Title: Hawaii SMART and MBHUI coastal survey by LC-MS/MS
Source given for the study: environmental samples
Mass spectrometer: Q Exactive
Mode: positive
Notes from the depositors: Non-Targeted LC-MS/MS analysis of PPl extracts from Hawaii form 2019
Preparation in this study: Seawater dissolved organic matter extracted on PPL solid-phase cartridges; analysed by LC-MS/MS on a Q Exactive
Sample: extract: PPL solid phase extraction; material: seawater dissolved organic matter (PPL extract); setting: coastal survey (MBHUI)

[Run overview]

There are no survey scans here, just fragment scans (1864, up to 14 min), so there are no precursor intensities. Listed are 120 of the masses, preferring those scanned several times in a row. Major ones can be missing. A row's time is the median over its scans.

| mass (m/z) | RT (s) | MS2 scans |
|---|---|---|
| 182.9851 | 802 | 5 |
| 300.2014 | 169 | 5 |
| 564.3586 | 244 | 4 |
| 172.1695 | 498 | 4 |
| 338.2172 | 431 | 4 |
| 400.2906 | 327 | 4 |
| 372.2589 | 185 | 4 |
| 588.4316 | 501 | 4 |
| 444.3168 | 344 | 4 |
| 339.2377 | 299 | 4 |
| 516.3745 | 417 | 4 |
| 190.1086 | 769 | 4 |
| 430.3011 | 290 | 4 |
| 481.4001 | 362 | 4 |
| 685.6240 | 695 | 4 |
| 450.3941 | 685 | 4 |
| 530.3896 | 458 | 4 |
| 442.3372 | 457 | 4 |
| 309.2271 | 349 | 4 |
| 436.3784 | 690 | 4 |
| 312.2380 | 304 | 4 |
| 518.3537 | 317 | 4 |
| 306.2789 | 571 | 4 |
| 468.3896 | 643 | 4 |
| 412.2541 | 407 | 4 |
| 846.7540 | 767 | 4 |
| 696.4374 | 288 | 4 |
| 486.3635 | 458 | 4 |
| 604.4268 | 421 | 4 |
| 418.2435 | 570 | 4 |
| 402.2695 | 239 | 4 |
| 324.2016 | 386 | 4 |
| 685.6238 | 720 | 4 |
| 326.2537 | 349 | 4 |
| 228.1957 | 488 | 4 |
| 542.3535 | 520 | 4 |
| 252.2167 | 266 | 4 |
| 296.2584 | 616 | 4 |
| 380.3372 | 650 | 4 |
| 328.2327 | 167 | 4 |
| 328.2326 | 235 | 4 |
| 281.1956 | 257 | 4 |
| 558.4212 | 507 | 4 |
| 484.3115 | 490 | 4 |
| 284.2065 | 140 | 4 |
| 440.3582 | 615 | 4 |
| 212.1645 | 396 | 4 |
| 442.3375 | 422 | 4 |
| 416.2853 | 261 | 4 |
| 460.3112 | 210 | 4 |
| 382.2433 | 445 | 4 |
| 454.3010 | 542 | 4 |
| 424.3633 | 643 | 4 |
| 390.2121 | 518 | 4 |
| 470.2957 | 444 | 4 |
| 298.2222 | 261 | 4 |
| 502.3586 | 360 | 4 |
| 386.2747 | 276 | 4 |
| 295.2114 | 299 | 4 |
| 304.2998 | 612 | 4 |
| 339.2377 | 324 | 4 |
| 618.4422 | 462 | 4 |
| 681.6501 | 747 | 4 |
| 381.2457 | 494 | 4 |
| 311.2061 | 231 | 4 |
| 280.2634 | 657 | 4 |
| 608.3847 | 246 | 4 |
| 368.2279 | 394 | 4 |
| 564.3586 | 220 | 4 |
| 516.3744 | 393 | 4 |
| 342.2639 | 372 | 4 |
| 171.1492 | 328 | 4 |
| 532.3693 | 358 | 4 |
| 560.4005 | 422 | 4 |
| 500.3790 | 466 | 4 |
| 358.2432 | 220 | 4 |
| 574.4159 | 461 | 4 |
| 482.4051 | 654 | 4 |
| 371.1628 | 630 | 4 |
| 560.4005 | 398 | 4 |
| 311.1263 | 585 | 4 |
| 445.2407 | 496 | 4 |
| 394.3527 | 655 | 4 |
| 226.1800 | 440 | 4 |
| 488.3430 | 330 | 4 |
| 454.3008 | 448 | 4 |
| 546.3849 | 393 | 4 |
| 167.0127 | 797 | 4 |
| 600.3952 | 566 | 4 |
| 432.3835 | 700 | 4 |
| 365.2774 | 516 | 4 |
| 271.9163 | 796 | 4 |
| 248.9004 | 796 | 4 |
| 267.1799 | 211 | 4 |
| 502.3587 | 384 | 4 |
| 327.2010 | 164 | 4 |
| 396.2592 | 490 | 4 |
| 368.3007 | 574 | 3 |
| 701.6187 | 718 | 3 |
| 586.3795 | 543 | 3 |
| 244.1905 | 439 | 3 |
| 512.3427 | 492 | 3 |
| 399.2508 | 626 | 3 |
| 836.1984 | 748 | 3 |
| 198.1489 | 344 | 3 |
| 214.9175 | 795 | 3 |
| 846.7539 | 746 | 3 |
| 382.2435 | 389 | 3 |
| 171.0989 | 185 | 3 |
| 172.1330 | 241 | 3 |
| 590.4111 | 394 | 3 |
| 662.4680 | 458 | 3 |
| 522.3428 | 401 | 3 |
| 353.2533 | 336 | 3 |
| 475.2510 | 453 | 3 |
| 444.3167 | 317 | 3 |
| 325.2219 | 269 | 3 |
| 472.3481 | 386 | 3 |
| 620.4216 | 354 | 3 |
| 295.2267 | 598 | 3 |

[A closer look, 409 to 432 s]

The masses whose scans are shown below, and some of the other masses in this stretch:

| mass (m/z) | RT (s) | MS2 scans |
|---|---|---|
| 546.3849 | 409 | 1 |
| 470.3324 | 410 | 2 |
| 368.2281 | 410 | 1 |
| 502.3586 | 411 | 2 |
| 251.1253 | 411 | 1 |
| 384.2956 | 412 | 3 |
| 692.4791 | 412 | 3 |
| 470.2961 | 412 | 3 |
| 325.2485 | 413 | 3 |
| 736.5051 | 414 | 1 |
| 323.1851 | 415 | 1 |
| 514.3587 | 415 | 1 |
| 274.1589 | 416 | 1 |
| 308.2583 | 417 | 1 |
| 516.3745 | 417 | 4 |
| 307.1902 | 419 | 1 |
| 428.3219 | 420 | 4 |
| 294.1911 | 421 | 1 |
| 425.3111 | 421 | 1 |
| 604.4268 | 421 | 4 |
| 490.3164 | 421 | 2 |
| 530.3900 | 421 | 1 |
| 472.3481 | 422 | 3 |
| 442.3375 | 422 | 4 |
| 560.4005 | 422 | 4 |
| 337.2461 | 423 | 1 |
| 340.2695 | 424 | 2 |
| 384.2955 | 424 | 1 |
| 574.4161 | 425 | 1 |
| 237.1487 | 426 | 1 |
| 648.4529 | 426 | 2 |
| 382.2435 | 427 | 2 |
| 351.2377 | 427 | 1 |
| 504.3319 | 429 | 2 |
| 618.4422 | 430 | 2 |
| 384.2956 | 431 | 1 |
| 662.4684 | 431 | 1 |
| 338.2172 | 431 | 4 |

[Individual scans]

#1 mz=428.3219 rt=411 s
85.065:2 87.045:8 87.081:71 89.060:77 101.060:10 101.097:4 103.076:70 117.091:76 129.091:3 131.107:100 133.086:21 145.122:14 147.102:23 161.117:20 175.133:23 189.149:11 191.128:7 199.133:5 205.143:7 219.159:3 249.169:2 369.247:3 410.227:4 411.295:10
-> Ion C20H46NO8+, likely [M+NH4]+ of C20H42O8; structure open. Class: Organooxygen compounds.
Peaks:
- 87.045: C4H7O2+
- 87.081: C5H11O+
- 89.060: C4H9O2+
- 101.060: C5H9O2+
- 103.076: C5H11O2+
- 117.091: C6H13O2+
- 131.107: C7H15O2+
- 133.086: C6H13O3+
- 145.122: C8H17O2+
- 147.102: C7H15O3+
- 161.117: C8H17O3+
- 175.133: C9H19O3+
- 189.149: C10H21O3+
- 191.128: C9H19O4+
- 199.133: C11H19O3+
- 205.143: C10H21O4+
- 411.295: C20H43O8+ (loss of NH3)

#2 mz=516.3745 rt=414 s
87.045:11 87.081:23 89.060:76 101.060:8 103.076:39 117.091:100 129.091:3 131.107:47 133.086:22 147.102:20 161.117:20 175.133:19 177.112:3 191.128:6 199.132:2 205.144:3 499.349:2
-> Ion C24H54NO10+, likely [M+NH4]+ of C24H50O10; structure open. Class: Organooxygen compounds.
Peaks:
- 87.045: C4H7O2+
- 87.081: C5H11O+
- 89.060: C4H9O2+
- 101.060: C5H9O2+
- 103.076: C5H11O2+
- 117.091: C6H13O2+
- 131.107: C7H15O2+
- 133.086: C6H13O3+
- 147.102: C7H15O3+
- 161.117: C8H17O3+
- 175.133: C9H19O3+
- 191.128: C9H19O4+
Chance of each structure for C24H50O10 [M+NH4]+:
- CC(C)OCCOCCOCCOCCOCCOCCOCCOCCOCCOC(C)C (0.09)
- CCCOCCOCCOCCOCCOCCOCCOCCOCCOCCOCCC (0.03)
- other (0.88)

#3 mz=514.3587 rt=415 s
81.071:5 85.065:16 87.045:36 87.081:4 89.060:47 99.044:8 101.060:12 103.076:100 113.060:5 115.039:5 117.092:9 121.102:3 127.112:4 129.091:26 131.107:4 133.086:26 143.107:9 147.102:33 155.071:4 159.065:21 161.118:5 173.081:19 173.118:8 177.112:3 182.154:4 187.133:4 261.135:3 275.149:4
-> Formula candidates: C24H52NO10+ 0.63. Top candidate: [M+NH4]+ of C24H48O10. If C24H52NO10+: fragments: 173.118 C9H17O3+, 173.081 C8H13O4+, 161.118 C8H17O3+, 159.065 C7H11O4+, 155.071 C8H11O3+, 147.102 C7H15O3+, 143.107 C8H15O2+, 133.086 C6H13O3+, 131.107 C7H15O2+, 129.091 C7H13O2+, 127.112 C8H15O+, 117.092 C6H13O2+, 115.039 C5H7O3+, 113.060 C6H9O2+, 103.076 C5H11O2+, 101.060 C5H9O2+, 99.044 C5H7O2+, 89.060 C4H9O2+, 87.045 C4H7O2+, 85.065 C5H9O+, 81.071 C6H9+. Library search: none.

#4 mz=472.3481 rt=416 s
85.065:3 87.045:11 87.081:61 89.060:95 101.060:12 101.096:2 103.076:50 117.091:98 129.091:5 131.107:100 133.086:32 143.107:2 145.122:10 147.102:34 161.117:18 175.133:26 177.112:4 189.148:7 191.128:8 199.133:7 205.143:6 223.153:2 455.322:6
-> Ion C22H50NO9+, likely [M+NH4]+ of C22H46O9; structure open. Class: Organooxygen compounds.
Peaks:
- 87.045: C4H7O2+
- 87.081: C5H11O+
- 89.060: C4H9O2+
- 101.060: C5H9O2+
- 103.076: C5H11O2+
- 117.091: C6H13O2+
- 129.091: C7H13O2+
- 131.107: C7H15O2+
- 133.086: C6H13O3+
- 145.122: C8H17O2+
- 147.102: C7H15O3+
- 161.117: C8H17O3+
- 175.133: C9H19O3+
- 177.112: C8H17O4+
- 189.148: C10H21O3+
- 191.128: C9H19O4+
- 199.133: C11H19O3+
- 205.143: C10H21O4+
- 455.322: C22H47O9+ (loss of NH3)

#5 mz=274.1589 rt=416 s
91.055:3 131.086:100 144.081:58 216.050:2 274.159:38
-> Ion C20H20N+, likely [M+H]+ of C20H19N; structure open.
Peaks:
- 131.086: C10H11+ (loss of C10H9N)
- 144.081: C10H10N+ (loss of C10H10)
- 274.159: precursor

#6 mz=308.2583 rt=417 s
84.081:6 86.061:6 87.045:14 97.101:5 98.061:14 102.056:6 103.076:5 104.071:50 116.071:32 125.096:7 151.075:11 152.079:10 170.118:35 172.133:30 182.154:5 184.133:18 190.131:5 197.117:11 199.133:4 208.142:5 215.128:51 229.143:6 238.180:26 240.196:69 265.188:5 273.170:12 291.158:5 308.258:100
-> Composition C19H34NO2+; not identified further. This scan alone may not settle the call.
Peaks:
- 84.081: C5H10N+
- 86.061: C4H8NO+
- 87.045: C4H7O2+
- 97.101: C7H13+
- 98.061: C5H8NO+
- 102.056: C4H8NO2+
- 103.076: C5H11O2+
- 104.071: C4H10NO2+
- 116.071: C5H10NO2+ (loss of C14H24)
- 125.096: C8H13O+ (loss of C11H21NO)
- 151.075: C9H11O2+ (loss of C10H23N)
- 170.118: C9H16NO2+ (loss of C10H18)
- 172.133: C9H18NO2+ (loss of C10H16)
- 182.154: C11H20NO+ (loss of C8H14O)
- 184.133: C10H18NO2+ (loss of C9H16)
- 238.180: C14H24NO2+ (loss of C5H10)
- 240.196: C14H26NO2+ (loss of C5H8)
- 308.258: precursor

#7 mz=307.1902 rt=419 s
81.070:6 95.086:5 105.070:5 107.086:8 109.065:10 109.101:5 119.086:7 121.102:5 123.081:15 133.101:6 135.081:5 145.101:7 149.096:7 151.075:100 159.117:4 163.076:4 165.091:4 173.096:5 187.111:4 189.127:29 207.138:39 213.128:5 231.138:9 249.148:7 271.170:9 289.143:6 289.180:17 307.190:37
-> Composition C18H27O4+; not identified further.
Peaks:
- 81.070: C6H9+
- 95.086: C7H11+
- 105.070: C8H9+
- 107.086: C8H11+
- 109.065: C7H9O+ (loss of C11H18O3)
- 109.101: C8H13+ (loss of C10H14O4)
- 119.086: C9H11+ (loss of C9H16O4)
- 121.102: C9H13+ (loss of C9H14O4)
- 123.081: C8H11O+ (loss of C10H16O3)
- 133.101: C10H13+ (loss of C8H14O4)
- 135.081: C9H11O+ (loss of C9H16O3)
- 145.101: C11H13+ (loss of C7H14O4)
- 149.096: C10H13O+ (loss of C8H14O3)
- 151.075: C9H11O2+ (loss of C9H16O2)
- 159.117: C12H15+ (loss of C6H12O4)
- 163.076: C10H11O2+ (loss of C8H16O2)
- 165.091: C10H13O2+ (loss of C8H14O2)
- 173.096: C12H13O+ (loss of C6H14O3)
- 189.127: C13H17O+ (loss of C5H10O3)
- 207.138: C13H19O2+ (loss of C5H8O2)
- 213.128: C15H17O+
- 231.138: C15H19O2+ (loss of C3H8O2)
- 249.148: C15H21O3+ (loss of C3H6O)
- 271.170: C18H23O2+ (loss of 2 H2O)
- 289.180: C18H25O3+ (loss of H2O)
- 307.190: precursor

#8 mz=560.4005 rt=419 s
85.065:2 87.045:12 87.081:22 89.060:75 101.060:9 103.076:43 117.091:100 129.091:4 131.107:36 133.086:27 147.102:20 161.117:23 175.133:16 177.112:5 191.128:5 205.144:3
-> Ion C26H58NO11+, likely [M+NH4]+ of C26H54O11; structure open. Class: Organooxygen compounds.
Peaks:
- 87.045: C4H7O2+
- 87.081: C5H11O+
- 89.060: C4H9O2+
- 101.060: C5H9O2+
- 103.076: C5H11O2+
- 117.091: C6H13O2+
- 129.091: C7H13O2+
- 131.107: C7H15O2+
- 133.086: C6H13O3+
- 147.102: C7H15O3+
- 161.117: C8H17O3+
- 175.133: C9H19O3+
- 177.112: C8H17O4+
- 191.128: C9H19O4+

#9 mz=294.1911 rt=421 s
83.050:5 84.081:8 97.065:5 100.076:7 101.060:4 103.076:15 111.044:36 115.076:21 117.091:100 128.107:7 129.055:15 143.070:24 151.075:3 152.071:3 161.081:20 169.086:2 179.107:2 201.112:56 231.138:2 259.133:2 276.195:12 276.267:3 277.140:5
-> Composition C13H28NO6+; not identified further.
Peaks:
- 83.050: C5H7O+
- 84.081: C5H10N+
- 97.065: C6H9O+
- 100.076: C5H10NO+ (loss of C8H18O5)
- 101.060: C5H9O2+ (loss of C8H19NO4)
- 103.076: C5H11O2+ (loss of C8H17NO4)
- 111.044: C6H7O2+
- 115.076: C6H11O2+ (loss of C7H17NO4)
- 117.091: C6H13O2+ (loss of C7H15NO4)
- 128.107: C7H14NO+ (loss of C6H14O5)
- 129.055: C6H9O3+
- 143.070: C7H11O3+
- 161.081: C7H13O4+ (loss of C6H15NO2)
- 201.112: C10H17O4+

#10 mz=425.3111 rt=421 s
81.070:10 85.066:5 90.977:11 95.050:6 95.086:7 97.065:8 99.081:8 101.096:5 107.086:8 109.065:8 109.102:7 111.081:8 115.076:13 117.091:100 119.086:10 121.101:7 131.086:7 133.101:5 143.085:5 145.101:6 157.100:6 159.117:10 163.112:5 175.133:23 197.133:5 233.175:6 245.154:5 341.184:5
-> Likely PPG (7), CC(O)COC(C)COC(C)COC(C)COC(C)COC(C)COC(C)CO or a close isomer (C21H44O8, [M+H]+). Class: Organooxygen compounds.
Peaks:
- 81.070: C6H9+
- 85.066: C5H9O+
- 95.050: C6H7O+
- 95.086: C7H11+
- 97.065: C6H9O+
- 99.081: C6H11O+
- 101.096: C6H13O+
- 107.086: C8H11+
- 109.065: C7H9O+
- 109.102: C8H13+
- 111.081: C7H11O+
- 115.076: C6H11O2+
- 117.091: C6H13O2+
- 119.086: C9H11+
- 121.101: C9H13+
- 131.086: C10H11+
- 133.101: C10H13+
- 143.085: C11H11+
- 145.101: C11H13+
- 159.117: C12H15+
- 163.112: C11H15O+
- 175.133: C9H19O3+
- 197.133: C15H17+
- 233.175: C12H25O4+ (loss of C9H20O4)
Chance of each structure for C21H44O8 [M+H]+:
- PPG (7), CC(O)COC(C)COC(C)COC(C)COC(C)COC(C)COC(C)CO (0.29)
- CC(O)COCC(C)OCC(C)OCC(C)OCC(C)OCC(C)OCC(C)O (0.05)
- OCCCOCCCOCCCOCCCOCCCOCCCOCCCO (0.04)
- other (0.62)

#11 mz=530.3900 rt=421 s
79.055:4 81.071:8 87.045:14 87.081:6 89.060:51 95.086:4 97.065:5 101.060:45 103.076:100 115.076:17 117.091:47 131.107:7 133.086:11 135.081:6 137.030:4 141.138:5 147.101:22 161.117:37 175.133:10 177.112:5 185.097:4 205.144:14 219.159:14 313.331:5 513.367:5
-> Ion C25H56NO10+, likely [M+NH4]+ of C25H52O10; structure open. Class: Organooxygen compounds.
Peaks:
- 79.055: C6H7+
- 81.071: C6H9+
- 87.045: C4H7O2+
- 87.081: C5H11O+
- 89.060: C4H9O2+
- 95.086: C7H11+
- 97.065: C6H9O+
- 101.060: C5H9O2+
- 103.076: C5H11O2+
- 115.076: C6H11O2+
- 117.091: C6H13O2+
- 131.107: C7H15O2+
- 133.086: C6H13O3+
- 135.081: C9H11O+
- 147.101: C7H15O3+
- 161.117: C8H17O3+
- 175.133: C9H19O3+
- 185.097: C13H13O+
- 205.144: C10H21O4+
- 219.159: C11H23O4+

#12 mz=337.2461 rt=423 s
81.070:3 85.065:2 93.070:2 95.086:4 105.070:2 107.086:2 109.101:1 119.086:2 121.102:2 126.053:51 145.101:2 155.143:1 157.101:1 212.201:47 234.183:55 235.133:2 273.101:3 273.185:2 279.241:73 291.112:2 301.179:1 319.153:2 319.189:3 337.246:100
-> Ion formula probably C17H34N2NaO3+.
Peaks:
- 81.070: C6H9+
- 95.086: C7H11+
- 126.053: C4H9NNaO2+
- 212.201: C13H26NO+ (loss of C4H8NNaO2)
- 234.183: C13H25NNaO+ (loss of C4H9NO2)
- 279.241: C15H32N2NaO+ (loss of C2H2O2)
- 337.246: precursor
Chance of each structure for C17H34N2O3 [M+Na]+:
- 2-[3-(decanoylamino)propyl-dimethylazaniumyl]acetate, CCCCCCCCCC(=O)NCCC[N+](C)(C)CC(=O)[O-] (0.17)
- CCCCCCCCCCC(=O)NCCN(CC)CC(=O)O (in silico) (0.05)
- other (0.78)

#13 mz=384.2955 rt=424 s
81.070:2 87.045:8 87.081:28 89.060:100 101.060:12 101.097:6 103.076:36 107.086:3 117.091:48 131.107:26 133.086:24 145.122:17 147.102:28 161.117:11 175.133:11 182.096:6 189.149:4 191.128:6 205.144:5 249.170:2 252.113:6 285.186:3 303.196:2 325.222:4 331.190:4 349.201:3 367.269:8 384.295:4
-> Ion C18H42NO7+, likely [M+NH4]+ of C18H38O7; structure open. Class: Organooxygen compounds.
Peaks:
- 87.045: C4H7O2+
- 87.081: C5H11O+
- 89.060: C4H9O2+
- 101.060: C5H9O2+
- 101.097: C6H13O+
- 103.076: C5H11O2+
- 117.091: C6H13O2+
- 131.107: C7H15O2+
- 133.086: C6H13O3+
- 145.122: C8H17O2+
- 147.102: C7H15O3+
- 161.117: C8H17O3+
- 175.133: C9H19O3+
- 189.149: C10H21O3+
- 191.128: C9H19O4+
- 205.144: C10H21O4+
- 384.295: precursor
Chance of each structure for C18H38O7 [M+NH4]+:
- CCCOCCOCCOCCOCCOCCOCCOCCC (0.11)
- other (0.89)

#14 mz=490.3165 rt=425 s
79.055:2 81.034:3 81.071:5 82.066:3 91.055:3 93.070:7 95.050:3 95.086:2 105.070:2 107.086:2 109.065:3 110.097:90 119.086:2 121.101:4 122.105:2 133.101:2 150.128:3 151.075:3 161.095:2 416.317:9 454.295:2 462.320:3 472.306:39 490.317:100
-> Composition C28H44NO6+; not identified further.
Peaks:
- 81.071: C6H9+
- 93.070: C7H9+
- 110.097: C7H12N+
- 121.101: C9H13+
- 416.317: C26H42NO3+ (loss of C2H2O3)
- 472.306: C28H42NO5+ (loss of H2O)
- 490.317: precursor

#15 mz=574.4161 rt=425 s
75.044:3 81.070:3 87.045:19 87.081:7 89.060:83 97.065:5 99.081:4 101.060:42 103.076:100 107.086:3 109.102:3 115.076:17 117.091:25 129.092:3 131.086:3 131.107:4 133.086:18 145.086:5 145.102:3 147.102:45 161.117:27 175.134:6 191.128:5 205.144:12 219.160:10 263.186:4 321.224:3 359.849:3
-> Ion C27H60NO11+, likely [M+NH4]+ of C27H56O11; structure open. Class: Organooxygen compounds.
Peaks:
- 87.045: C4H7O2+
- 87.081: C5H11O+
- 89.060: C4H9O2+
- 97.065: C6H9O+
- 99.081: C6H11O+
- 101.060: C5H9O2+
- 103.076: C5H11O2+
- 115.076: C6H11O2+
- 117.091: C6H13O2+
- 133.086: C6H13O3+
- 145.086: C7H13O3+
- 147.102: C7H15O3+
- 161.117: C8H17O3+
- 175.134: C9H19O3+
- 191.128: C9H19O4+
- 205.144: C10H21O4+
- 219.160: C11H23O4+
- 263.186: C13H27O5+

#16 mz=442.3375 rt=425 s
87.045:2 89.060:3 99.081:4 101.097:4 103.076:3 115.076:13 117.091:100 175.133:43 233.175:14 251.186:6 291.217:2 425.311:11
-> Elutes with scan 10, and the two masses fit one molecule, C21H44O8, as [M+H]+ there and [M+NH4]+ here. Likely PPG (7), CC(O)COC(C)COC(C)COC(C)COC(C)COC(C)COC(C)CO (C21H44O8, [M+NH4]+). Class: Organooxygen compounds.
Peaks:
- 99.081: C6H11O+
- 115.076: C6H11O2+
- 117.091: C6H13O2+
- 175.133: C9H19O3+
- 233.175: C12H25O4+
- 251.186: C12H27O5+ (loss of C9H21NO3)
- 425.311: C21H45O8+ (loss of NH3)
Chance of each structure for C21H44O8 [M+NH4]+:
- PPG (7), CC(O)COC(C)COC(C)COC(C)COC(C)COC(C)COC(C)CO (0.76)
- CC(O)COCC(C)OCC(C)OCC(C)OCC(C)OCC(C)OCC(C)O (0.04)
- other (0.20)

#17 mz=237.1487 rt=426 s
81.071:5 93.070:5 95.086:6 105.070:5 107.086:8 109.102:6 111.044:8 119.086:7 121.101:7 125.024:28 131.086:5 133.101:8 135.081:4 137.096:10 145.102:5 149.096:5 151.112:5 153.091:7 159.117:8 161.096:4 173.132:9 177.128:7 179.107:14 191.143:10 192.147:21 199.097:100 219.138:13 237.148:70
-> Mass differences fit H2O to 219.138. Low-mass fragments fit 159.117 C12H15+, 137.096 C9H13O+, 133.101 C10H13+, 125.024 C6H5O3+, 121.101 C9H13+, 119.086 C9H11+, 111.044 C6H7O2+, 109.102 C8H13+, 107.086 C8H11+, 95.086 C7H11+. No formula scored well. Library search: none.

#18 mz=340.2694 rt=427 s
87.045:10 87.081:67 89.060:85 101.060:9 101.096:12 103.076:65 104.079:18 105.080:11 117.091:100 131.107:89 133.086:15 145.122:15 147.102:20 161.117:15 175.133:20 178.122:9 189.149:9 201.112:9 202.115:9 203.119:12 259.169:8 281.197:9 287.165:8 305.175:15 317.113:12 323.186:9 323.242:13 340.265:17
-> Ion C16H38NO6+, likely [M+NH4]+ of C16H34O6; structure open. Class: Organooxygen compounds.
Peaks:
- 87.045: C4H7O2+
- 87.081: C5H11O+
- 89.060: C4H9O2+
- 101.060: C5H9O2+
- 101.096: C6H13O+
- 103.076: C5H11O2+
- 117.091: C6H13O2+
- 131.107: C7H15O2+
- 133.086: C6H13O3+
- 145.122: C8H17O2+
- 147.102: C7H15O3+
- 161.117: C8H17O3+
- 175.133: C9H19O3+
- 178.122: C11H16NO+
- 281.197: C13H29O6+ (loss of C3H9N)

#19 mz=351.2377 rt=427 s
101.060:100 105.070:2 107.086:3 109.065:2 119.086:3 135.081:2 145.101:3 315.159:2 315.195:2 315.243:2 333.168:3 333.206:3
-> Ion formula probably C17H35O7+. This spectrum alone may not be enough to confirm it.
Peaks:
- 101.060: C5H9O2+

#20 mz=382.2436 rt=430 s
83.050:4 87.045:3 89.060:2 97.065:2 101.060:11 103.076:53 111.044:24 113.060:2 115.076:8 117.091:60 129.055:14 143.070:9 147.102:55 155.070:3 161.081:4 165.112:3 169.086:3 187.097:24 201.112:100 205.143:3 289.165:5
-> Ion C17H36NO8+, likely [M+NH4]+ of C17H32O8; structure open.
Peaks:
- 83.050: C5H7O+
- 101.060: C5H9O2+
- 103.076: C5H11O2+
- 111.044: C6H7O2+
- 115.076: C6H11O2+
- 117.091: C6H13O2+
- 129.055: C6H9O3+
- 143.070: C7H11O3+
- 147.102: C7H15O3+
- 161.081: C7H13O4+
- 187.097: C9H15O4+
- 201.112: C10H17O4+
- 289.165: C14H25O6+

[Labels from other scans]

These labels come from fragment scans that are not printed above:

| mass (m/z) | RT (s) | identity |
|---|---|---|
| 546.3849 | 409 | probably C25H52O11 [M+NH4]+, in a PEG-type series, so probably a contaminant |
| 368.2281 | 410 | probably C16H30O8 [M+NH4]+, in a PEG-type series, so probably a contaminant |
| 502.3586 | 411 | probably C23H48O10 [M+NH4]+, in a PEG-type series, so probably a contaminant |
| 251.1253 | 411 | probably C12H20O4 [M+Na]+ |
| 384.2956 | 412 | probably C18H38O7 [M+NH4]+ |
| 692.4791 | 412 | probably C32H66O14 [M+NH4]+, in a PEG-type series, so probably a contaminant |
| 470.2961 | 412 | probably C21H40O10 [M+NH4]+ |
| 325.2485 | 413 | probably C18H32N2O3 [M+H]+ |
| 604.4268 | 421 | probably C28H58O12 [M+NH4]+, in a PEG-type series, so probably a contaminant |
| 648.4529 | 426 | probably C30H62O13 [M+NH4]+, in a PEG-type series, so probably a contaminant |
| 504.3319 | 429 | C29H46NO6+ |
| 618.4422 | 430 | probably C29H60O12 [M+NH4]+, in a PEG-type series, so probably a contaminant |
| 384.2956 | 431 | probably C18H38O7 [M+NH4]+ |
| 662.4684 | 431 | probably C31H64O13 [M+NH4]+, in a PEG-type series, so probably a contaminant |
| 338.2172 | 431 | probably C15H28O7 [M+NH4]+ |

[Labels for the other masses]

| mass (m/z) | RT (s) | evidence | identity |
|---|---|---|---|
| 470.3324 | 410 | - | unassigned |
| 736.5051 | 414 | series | likely a PEG-type polymer or detergent, in a series 44.026 Da apart in neutral mass |
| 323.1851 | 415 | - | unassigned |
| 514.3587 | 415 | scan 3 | unassigned |
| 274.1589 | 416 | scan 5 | probably C20H19N [M+H]+ |
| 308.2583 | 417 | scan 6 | probably C19H34NO2+ |
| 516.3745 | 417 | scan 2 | probably C24H50O10 [M+NH4]+, in a PEG-type series, so probably a contaminant |
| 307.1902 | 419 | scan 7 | C18H27O4+ |
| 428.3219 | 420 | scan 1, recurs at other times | probably C20H42O8 [M+NH4]+ (perhaps background, or a peak's tail) |
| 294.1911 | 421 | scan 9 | C13H28NO6+ |
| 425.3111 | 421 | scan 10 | likely PPG (7) or an isomer, C21H44O8 [M+H]+, usually a lab contaminant |
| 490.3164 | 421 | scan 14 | C28H44NO6+ |
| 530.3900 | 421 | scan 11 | probably C25H52O10 [M+NH4]+, in a PEG-type series, so probably a contaminant |
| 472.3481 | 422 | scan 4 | probably C22H46O9 [M+NH4]+, in a PEG-type series, so probably a contaminant |
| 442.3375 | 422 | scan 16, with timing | probably [M+NH4]+ of the molecule that gives 425.3111 (likely PPG (7) or an isomer), usually a lab contaminant |
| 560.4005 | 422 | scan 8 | probably C26H54O11 [M+NH4]+, in a PEG-type series, so probably a contaminant |
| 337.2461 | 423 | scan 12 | tentatively C17H34N2NaO3+ |
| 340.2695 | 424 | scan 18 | probably C16H34O6 [M+NH4]+ |
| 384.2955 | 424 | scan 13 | probably C18H38O7 [M+NH4]+ |
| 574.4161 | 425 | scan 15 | probably C27H56O11 [M+NH4]+, in a PEG-type series, so probably a contaminant |
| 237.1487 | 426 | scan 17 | unassigned |
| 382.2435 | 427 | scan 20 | probably C17H32O8 [M+NH4]+ |
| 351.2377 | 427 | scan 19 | tentatively C17H35O7+ |

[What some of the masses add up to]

- At 421 s, 2 masses probably come from one molecule, likely PPG (7) or an isomer (C21H44O8), usually a lab contaminant: 425.3111 [M+H]+ and 442.3375 [M+NH4]+.